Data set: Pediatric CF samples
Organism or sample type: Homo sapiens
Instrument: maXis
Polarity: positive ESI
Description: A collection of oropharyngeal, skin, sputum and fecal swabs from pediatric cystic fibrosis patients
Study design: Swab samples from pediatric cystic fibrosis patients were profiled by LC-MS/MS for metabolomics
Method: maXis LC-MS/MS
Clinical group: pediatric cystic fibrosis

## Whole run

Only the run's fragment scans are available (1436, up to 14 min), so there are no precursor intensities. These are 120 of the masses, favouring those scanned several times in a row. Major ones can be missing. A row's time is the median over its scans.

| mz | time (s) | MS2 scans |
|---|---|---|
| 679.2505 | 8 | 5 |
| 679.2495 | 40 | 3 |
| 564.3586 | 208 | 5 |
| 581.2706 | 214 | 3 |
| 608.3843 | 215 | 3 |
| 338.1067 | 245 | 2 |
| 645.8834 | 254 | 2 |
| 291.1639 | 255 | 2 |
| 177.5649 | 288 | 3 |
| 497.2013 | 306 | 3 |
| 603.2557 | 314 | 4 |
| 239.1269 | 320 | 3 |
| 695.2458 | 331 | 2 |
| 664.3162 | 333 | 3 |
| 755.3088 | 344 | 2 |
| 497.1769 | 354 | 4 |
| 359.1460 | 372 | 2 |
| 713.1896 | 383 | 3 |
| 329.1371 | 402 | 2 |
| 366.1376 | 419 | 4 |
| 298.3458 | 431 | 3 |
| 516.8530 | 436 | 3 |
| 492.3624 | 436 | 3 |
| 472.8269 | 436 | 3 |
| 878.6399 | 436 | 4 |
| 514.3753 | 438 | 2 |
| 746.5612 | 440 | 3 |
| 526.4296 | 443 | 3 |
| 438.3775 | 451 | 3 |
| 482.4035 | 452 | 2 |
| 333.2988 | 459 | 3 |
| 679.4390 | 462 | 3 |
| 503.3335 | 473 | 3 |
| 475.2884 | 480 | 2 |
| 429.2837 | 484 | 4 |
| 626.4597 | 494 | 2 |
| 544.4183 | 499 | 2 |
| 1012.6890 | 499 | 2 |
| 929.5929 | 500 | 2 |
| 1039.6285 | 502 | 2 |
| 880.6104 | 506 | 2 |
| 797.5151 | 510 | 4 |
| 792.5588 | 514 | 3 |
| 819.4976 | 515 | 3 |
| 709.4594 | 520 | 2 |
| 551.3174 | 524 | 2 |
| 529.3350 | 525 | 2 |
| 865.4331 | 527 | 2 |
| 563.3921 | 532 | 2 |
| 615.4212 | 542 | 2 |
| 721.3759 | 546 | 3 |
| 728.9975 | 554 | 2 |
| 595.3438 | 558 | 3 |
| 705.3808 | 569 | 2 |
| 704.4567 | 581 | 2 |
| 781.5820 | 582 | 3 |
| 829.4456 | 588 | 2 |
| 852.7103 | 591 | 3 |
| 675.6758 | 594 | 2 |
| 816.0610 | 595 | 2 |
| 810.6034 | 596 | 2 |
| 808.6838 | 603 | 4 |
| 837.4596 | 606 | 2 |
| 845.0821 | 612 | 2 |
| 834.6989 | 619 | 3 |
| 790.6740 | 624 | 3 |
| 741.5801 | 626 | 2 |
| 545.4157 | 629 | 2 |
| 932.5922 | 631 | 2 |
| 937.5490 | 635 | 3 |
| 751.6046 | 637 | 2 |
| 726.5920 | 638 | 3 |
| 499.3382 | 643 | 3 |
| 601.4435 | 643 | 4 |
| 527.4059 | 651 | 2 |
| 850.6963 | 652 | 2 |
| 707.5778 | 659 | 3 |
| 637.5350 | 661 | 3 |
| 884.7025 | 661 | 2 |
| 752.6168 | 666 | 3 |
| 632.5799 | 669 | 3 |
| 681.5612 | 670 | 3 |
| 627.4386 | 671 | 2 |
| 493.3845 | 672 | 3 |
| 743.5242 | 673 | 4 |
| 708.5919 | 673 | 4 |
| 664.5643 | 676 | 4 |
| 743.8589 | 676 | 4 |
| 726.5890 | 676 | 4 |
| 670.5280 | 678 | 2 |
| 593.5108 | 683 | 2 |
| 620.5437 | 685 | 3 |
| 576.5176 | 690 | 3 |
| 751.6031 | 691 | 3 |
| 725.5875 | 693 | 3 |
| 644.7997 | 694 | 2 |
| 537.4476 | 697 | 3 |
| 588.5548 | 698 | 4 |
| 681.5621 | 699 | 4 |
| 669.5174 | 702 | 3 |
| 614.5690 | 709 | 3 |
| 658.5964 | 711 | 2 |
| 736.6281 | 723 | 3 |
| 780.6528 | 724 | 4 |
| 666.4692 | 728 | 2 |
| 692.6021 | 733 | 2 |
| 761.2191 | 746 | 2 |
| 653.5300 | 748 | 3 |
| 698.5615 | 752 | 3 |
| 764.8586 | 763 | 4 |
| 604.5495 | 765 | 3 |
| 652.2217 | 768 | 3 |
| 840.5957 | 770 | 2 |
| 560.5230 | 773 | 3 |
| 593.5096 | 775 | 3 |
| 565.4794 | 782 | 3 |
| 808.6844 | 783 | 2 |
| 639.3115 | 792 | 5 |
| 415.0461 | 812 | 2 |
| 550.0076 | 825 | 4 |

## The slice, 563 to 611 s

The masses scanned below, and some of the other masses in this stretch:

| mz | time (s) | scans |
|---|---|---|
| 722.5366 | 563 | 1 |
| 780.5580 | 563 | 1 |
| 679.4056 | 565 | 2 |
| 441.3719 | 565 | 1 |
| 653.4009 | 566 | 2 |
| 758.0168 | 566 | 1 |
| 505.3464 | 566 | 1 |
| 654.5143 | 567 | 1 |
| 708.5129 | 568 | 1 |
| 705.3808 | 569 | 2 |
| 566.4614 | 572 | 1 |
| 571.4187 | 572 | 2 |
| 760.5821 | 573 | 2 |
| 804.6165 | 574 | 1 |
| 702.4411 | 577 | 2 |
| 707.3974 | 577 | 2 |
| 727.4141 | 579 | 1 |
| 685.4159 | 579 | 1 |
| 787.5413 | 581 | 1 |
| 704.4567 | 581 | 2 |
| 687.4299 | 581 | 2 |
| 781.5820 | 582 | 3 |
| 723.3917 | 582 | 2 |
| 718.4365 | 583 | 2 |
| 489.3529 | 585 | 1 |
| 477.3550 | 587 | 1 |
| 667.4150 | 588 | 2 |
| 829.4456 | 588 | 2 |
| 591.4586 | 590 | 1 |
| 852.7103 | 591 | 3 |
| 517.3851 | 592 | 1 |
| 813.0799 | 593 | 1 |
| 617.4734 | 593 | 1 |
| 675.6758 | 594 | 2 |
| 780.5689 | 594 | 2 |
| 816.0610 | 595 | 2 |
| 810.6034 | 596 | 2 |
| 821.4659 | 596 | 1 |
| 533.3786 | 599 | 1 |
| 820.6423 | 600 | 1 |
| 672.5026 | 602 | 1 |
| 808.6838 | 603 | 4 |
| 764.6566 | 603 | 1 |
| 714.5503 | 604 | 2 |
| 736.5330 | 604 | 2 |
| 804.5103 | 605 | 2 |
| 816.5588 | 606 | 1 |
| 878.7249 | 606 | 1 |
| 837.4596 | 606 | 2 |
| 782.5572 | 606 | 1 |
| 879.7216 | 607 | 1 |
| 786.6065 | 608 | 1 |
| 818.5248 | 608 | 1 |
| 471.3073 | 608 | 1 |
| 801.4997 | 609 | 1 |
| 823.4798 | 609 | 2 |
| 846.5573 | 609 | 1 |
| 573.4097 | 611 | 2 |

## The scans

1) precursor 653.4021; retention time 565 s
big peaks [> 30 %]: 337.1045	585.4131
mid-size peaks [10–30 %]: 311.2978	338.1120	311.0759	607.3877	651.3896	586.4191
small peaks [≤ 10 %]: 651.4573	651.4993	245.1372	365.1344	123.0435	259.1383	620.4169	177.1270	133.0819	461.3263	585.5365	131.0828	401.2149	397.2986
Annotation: Best ion formula, uncertain: C39H57O8+. (p = 0.61).
Peaks: 123.0435 = C7H7O2+ | 177.1270 = C12H17O+ | 245.1372 = C12H21O5+ | 311.0759 = C14H15O8+ | 337.1045 = C20H17O5+ | 401.2149 = C20H33O8+ | 461.3263 = C28H45O5+

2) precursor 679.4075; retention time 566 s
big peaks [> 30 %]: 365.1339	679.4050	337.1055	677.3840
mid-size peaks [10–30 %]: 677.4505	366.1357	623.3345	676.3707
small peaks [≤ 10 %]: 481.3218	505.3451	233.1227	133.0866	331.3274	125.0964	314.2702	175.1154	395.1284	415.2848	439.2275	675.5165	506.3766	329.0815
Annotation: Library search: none. No confident formula. By mass alone: 125.0964 C8H13O+.

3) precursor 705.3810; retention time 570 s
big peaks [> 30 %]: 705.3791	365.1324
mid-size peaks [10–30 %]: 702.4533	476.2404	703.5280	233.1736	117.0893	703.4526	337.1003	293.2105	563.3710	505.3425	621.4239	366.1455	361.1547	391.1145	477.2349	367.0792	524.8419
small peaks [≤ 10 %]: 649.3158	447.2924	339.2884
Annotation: Best ion formula, uncertain: C36H58NaO12+. A better scan would help confirm this.

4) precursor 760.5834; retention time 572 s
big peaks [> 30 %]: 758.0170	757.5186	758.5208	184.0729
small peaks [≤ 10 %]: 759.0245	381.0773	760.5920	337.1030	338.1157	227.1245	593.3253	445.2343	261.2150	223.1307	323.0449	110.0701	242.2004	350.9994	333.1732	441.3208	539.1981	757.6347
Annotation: Best ion formula, uncertain: C42H83NO8P+. Some main peaks are unassigned, so the spectrum may be mixed.

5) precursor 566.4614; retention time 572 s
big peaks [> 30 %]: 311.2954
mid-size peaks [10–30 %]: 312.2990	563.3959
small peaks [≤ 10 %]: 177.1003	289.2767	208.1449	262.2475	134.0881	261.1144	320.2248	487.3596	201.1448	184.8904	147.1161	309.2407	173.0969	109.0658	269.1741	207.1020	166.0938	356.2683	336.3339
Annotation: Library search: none. No confident formula. By mass alone: 147.1161 C11H15+.

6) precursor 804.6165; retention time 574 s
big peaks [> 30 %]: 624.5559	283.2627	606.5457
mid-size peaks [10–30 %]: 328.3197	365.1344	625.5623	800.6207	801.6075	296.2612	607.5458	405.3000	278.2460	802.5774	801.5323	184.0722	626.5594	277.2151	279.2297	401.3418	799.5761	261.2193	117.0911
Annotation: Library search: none. No confident formula. Losses from the precursor: C6H12O6 to 624.5559. By mass alone: 117.0911 C6H13O2+.

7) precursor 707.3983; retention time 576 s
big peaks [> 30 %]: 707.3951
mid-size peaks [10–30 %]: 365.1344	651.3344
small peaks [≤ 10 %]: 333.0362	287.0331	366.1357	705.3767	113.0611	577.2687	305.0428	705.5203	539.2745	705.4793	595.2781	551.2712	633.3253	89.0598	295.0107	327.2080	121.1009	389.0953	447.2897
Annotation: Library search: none. No confident formula. Losses from the precursor: C4H8 to 651.3344. By mass alone: 121.1009 C9H13+, 89.0598 C4H9O2+.

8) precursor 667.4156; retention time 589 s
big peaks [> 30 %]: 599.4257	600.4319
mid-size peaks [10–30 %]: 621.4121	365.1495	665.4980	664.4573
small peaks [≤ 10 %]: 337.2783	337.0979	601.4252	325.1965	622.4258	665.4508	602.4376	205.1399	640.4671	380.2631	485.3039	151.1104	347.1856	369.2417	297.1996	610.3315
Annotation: Best ion formula, uncertain: C38H60NaO8+. A better scan would help confirm this. (p = 0.78).
Peaks: 151.1104 = C10H15O+ | 325.1965 = C16H30NaO5+ | 347.1856 = C20H27O5+ | 369.2417 = C24H33O3+ | 621.4121 = C37H58NaO6+ (CH2O2 lost)

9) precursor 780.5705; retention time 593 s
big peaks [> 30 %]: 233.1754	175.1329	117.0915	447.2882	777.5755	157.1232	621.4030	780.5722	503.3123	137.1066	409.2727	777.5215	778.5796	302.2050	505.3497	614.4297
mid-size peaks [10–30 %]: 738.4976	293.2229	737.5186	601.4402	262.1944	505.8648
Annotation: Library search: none. No confident formula. By mass alone: 137.1066 C8H13N2+, 117.0915 C6H13O2+.

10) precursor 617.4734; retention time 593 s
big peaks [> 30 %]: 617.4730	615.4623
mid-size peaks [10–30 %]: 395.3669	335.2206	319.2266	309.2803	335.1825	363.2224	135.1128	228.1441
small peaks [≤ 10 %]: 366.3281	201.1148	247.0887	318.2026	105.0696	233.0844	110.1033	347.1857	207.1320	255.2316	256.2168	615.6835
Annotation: Best ion formula, uncertain: C36H66NaO6+. A better scan would help confirm this.

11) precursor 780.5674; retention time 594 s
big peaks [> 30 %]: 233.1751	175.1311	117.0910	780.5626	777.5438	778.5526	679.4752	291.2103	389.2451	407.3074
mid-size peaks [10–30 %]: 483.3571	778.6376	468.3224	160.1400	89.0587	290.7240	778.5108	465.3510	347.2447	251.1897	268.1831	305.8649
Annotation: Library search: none. No confident formula. By mass alone: 117.0910 C6H13O2+, 89.0587 C4H9O2+.

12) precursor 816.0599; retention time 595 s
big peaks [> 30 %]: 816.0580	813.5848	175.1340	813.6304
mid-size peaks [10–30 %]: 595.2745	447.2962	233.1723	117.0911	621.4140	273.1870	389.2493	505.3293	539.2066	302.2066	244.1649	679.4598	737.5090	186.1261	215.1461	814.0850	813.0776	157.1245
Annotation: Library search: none. No confident formula. By mass alone: 117.0911 C6H13O2+.

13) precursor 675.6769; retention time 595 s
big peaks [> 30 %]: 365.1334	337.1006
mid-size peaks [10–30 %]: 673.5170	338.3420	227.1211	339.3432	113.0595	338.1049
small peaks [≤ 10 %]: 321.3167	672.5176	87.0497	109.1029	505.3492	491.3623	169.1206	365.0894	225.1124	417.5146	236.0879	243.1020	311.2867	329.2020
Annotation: Best ion formula, uncertain: C44H87N2O2+. A better scan would help confirm this.

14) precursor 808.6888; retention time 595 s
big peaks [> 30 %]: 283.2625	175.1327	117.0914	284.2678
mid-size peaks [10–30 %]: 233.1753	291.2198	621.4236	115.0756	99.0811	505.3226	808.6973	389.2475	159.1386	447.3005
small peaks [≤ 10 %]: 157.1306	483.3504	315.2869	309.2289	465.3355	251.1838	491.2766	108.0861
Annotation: Best ion formula, uncertain: C45H94NO10+. A better scan would help confirm this. (p = 0.63).
Peaks: 99.0811 = C6H11O+ | 115.0756 = C6H11O2+ | 117.0914 = C6H13O2+ | 175.1327 = C9H19O3+ | 233.1753 = C12H25O4+ | 251.1838 = C12H27O5+ | 283.2625 = C18H35O2+ | 291.2198 = C18H29NO2+• | 315.2869 = C19H39O3+ | 483.3504 = C24H51O9+

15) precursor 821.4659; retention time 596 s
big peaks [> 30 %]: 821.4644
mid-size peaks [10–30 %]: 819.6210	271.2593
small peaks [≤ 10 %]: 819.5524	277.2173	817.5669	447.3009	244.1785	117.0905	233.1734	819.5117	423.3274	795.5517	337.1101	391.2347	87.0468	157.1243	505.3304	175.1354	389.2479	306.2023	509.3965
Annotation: Best ion formula, uncertain: C42H70NaO14+. A better scan would help confirm this.

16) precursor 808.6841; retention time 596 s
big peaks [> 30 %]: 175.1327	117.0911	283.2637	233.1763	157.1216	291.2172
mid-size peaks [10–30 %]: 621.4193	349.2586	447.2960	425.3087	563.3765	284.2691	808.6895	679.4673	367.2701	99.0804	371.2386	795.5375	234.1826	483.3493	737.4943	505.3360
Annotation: Best ion formula, uncertain: C45H94NO10+. A better scan would help confirm this. (p = 0.79).
Peaks: 99.0804 = C6H11O+ | 117.0911 = C6H13O2+ | 157.1216 = C9H17O2+ | 175.1327 = C9H19O3+ | 233.1763 = C15H23NO+• | 283.2637 = C18H35O2+ | 291.2172 = C15H31O5+ | 349.2586 = C18H37O6+ | 367.2701 = C21H37NO4+• | 425.3087 = C21H45O8+ | 483.3493 = C24H51O9+ | 808.6895 = C45H94NO10+ precursor

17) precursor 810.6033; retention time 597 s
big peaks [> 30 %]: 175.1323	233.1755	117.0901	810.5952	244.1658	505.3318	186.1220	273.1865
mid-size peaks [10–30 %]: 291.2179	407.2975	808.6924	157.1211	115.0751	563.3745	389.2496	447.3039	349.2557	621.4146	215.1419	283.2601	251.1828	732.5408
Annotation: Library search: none. No confident formula. By mass alone: 115.0751 C6H11O2+.

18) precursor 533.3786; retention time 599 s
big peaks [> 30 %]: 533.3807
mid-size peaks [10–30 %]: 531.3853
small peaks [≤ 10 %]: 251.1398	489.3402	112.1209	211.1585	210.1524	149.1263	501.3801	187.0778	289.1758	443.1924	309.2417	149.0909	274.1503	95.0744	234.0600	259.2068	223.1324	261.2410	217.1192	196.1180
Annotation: Best ion formula, uncertain: C30H54NaO6+. Another ion of the same compound would help confirm this.

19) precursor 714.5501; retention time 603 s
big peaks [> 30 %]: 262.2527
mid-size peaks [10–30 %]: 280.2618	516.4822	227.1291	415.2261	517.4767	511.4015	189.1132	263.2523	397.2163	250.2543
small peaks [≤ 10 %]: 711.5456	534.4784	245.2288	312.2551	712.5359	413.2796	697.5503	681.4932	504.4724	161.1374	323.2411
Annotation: A weak lead: HexCer 34:2;O3, C40H75NO9, [M+H]+. A better scan would help confirm this. (p = 0.69).
Peaks: 227.1291 = C15H17NO+• | 262.2527 = C18H32N+ | 280.2618 = C18H34NO+ | 323.2411 = C16H35O6+ | 517.4767 = C38H61+

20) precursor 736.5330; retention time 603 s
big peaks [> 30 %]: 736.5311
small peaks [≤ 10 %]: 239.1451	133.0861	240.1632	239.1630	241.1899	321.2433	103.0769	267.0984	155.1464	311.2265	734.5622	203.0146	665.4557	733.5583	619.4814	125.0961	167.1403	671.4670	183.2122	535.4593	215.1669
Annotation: Elutes with scan 19, and together they fit one molecule, C40H75NO9, as [M+H]+ there and [M+Na]+ here. So this ion is probably C40H75NNaO9+.

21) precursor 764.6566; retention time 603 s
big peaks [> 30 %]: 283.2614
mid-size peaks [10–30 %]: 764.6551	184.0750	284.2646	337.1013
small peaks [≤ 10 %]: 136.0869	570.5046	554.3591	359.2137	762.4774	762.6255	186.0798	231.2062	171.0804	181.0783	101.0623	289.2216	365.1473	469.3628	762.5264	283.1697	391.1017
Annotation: Best ion formula, uncertain: C43H90NO9+. A better scan would help confirm this. (p = 0.72).
Peaks: 171.0804 = C12H11O+ | 184.0750 = C12H10NO+ | 283.1697 = C19H23O2+ | 283.2614 = C18H35O2+ | 764.6551 = C43H90NO9+ precursor

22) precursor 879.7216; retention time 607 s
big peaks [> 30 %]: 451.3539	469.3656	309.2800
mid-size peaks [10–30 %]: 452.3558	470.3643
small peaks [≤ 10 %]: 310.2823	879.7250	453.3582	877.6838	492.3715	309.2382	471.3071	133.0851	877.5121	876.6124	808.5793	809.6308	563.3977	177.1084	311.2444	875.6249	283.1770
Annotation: Best ion formula, uncertain: C58H96NaO4+. (p = 0.88).
Peaks: 309.2382 = C17H34NaO3+ | 879.7250 = C58H96NaO4+ precursor

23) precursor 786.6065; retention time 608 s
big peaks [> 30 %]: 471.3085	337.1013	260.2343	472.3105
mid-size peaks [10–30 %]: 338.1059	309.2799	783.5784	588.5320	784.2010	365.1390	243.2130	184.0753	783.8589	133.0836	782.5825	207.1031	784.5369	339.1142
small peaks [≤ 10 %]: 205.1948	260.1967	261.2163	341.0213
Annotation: Best ion formula, uncertain: C43H85N3O7P+. A better scan would help confirm this.

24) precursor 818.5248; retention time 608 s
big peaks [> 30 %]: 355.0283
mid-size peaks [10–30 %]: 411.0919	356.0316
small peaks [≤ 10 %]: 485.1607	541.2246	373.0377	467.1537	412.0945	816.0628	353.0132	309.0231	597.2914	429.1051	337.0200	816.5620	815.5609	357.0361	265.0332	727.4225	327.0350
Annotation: Best ion formula, uncertain: C42H76NO14+. Another ion of the same compound would help confirm this. (p = 0.80).
Peaks: 309.0231 = C13H9O9+ | 353.0132 = C14H9O11+ | 355.0283 = C14H11O11+ | 373.0377 = C14H13O12+ | 411.0919 = C18H19O11+

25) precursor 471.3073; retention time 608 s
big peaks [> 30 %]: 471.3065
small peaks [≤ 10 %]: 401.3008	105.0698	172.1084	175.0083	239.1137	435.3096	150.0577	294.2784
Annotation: Best ion formula, uncertain: C27H44NaO5+. Another ion of the same compound would help confirm this. (p = 0.75).
Peaks: 105.0698 = C8H9+ | 401.3008 = C24H42NaO3+ (C3H2O2 lost) | 435.3096 = C26H43O5+ (CHNa lost) | 471.3065 = C27H44NaO5+ precursor

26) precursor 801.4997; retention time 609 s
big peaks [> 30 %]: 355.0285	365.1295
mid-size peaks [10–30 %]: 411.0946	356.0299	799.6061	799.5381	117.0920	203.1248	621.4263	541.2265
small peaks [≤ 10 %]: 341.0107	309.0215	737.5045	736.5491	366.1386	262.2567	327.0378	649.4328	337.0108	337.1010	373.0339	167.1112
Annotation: Best ion formula, uncertain: C42H73O14+. A better scan would help confirm this. (p = 0.83).
Peaks: 355.0285 = C14H11O11+ | 365.1295 = C11H25O13+

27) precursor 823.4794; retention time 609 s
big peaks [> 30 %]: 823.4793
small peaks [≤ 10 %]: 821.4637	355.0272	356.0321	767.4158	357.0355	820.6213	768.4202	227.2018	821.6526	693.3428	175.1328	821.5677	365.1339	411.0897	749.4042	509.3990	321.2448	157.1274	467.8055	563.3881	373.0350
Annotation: Best ion formula, uncertain: C42H72NaO14+. A better scan would help confirm this.

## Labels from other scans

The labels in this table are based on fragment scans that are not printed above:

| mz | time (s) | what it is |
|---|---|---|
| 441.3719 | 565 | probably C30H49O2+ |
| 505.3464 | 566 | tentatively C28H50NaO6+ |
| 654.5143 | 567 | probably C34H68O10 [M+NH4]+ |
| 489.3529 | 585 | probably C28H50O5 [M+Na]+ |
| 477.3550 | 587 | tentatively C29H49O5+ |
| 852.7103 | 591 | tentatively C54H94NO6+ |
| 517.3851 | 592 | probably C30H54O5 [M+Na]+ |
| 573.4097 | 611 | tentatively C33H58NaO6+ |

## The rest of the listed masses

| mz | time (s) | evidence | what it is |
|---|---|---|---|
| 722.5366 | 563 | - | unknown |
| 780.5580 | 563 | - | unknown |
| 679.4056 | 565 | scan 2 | unknown |
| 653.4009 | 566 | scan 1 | tentatively C39H57O8+ |
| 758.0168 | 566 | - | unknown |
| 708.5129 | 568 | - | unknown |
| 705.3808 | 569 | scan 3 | tentatively C36H58NaO12+ |
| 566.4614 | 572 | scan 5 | unknown |
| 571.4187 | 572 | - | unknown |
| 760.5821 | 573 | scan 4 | tentatively C42H83NO8P+ (the spectrum may be mixed) |
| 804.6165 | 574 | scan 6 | unknown |
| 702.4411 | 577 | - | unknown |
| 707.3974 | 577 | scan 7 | unknown |
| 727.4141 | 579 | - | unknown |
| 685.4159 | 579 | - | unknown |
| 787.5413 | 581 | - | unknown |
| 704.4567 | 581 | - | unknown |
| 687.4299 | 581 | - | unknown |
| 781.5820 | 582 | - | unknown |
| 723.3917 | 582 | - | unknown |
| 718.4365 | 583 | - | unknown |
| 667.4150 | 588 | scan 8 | tentatively C38H60NaO8+ |
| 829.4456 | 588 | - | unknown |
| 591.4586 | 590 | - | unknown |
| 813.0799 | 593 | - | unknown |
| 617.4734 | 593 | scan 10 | tentatively C36H66NaO6+ |
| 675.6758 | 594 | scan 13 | tentatively C44H87N2O2+ |
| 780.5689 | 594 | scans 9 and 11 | unknown |
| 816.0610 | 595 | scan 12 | unknown |
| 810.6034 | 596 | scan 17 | unknown |
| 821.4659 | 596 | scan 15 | tentatively C42H70NaO14+ |
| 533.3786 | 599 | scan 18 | tentatively C30H54NaO6+ |
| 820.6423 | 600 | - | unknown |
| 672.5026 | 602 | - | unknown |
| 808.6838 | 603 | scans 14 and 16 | tentatively C45H94NO10+ |
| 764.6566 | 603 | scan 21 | tentatively C43H90NO9+ |
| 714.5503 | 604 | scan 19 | tentatively HexCer 34:2;O3, C40H75NO9 [M+H]+ |
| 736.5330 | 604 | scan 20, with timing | probably [M+Na]+ of the molecule that gives 714.5503 (tentatively HexCer 34:2;O3) |
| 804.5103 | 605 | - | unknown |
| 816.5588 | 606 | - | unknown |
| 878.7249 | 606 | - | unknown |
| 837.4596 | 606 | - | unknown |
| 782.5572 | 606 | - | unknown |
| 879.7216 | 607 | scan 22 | tentatively C58H96NaO4+ |
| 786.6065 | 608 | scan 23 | tentatively C43H85N3O7P+ |
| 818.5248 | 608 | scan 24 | tentatively C42H76NO14+ |
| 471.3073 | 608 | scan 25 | tentatively C27H44NaO5+ |
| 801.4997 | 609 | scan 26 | tentatively C42H73O14+ |
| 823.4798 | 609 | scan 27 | tentatively C42H72NaO14+ |
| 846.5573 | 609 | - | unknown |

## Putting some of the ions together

- At 604 s, 2 masses probably come from one molecule, tentatively HexCer 34:2;O3 (C40H75NO9): 714.5503 [M+H]+ and 736.5330 [M+Na]+.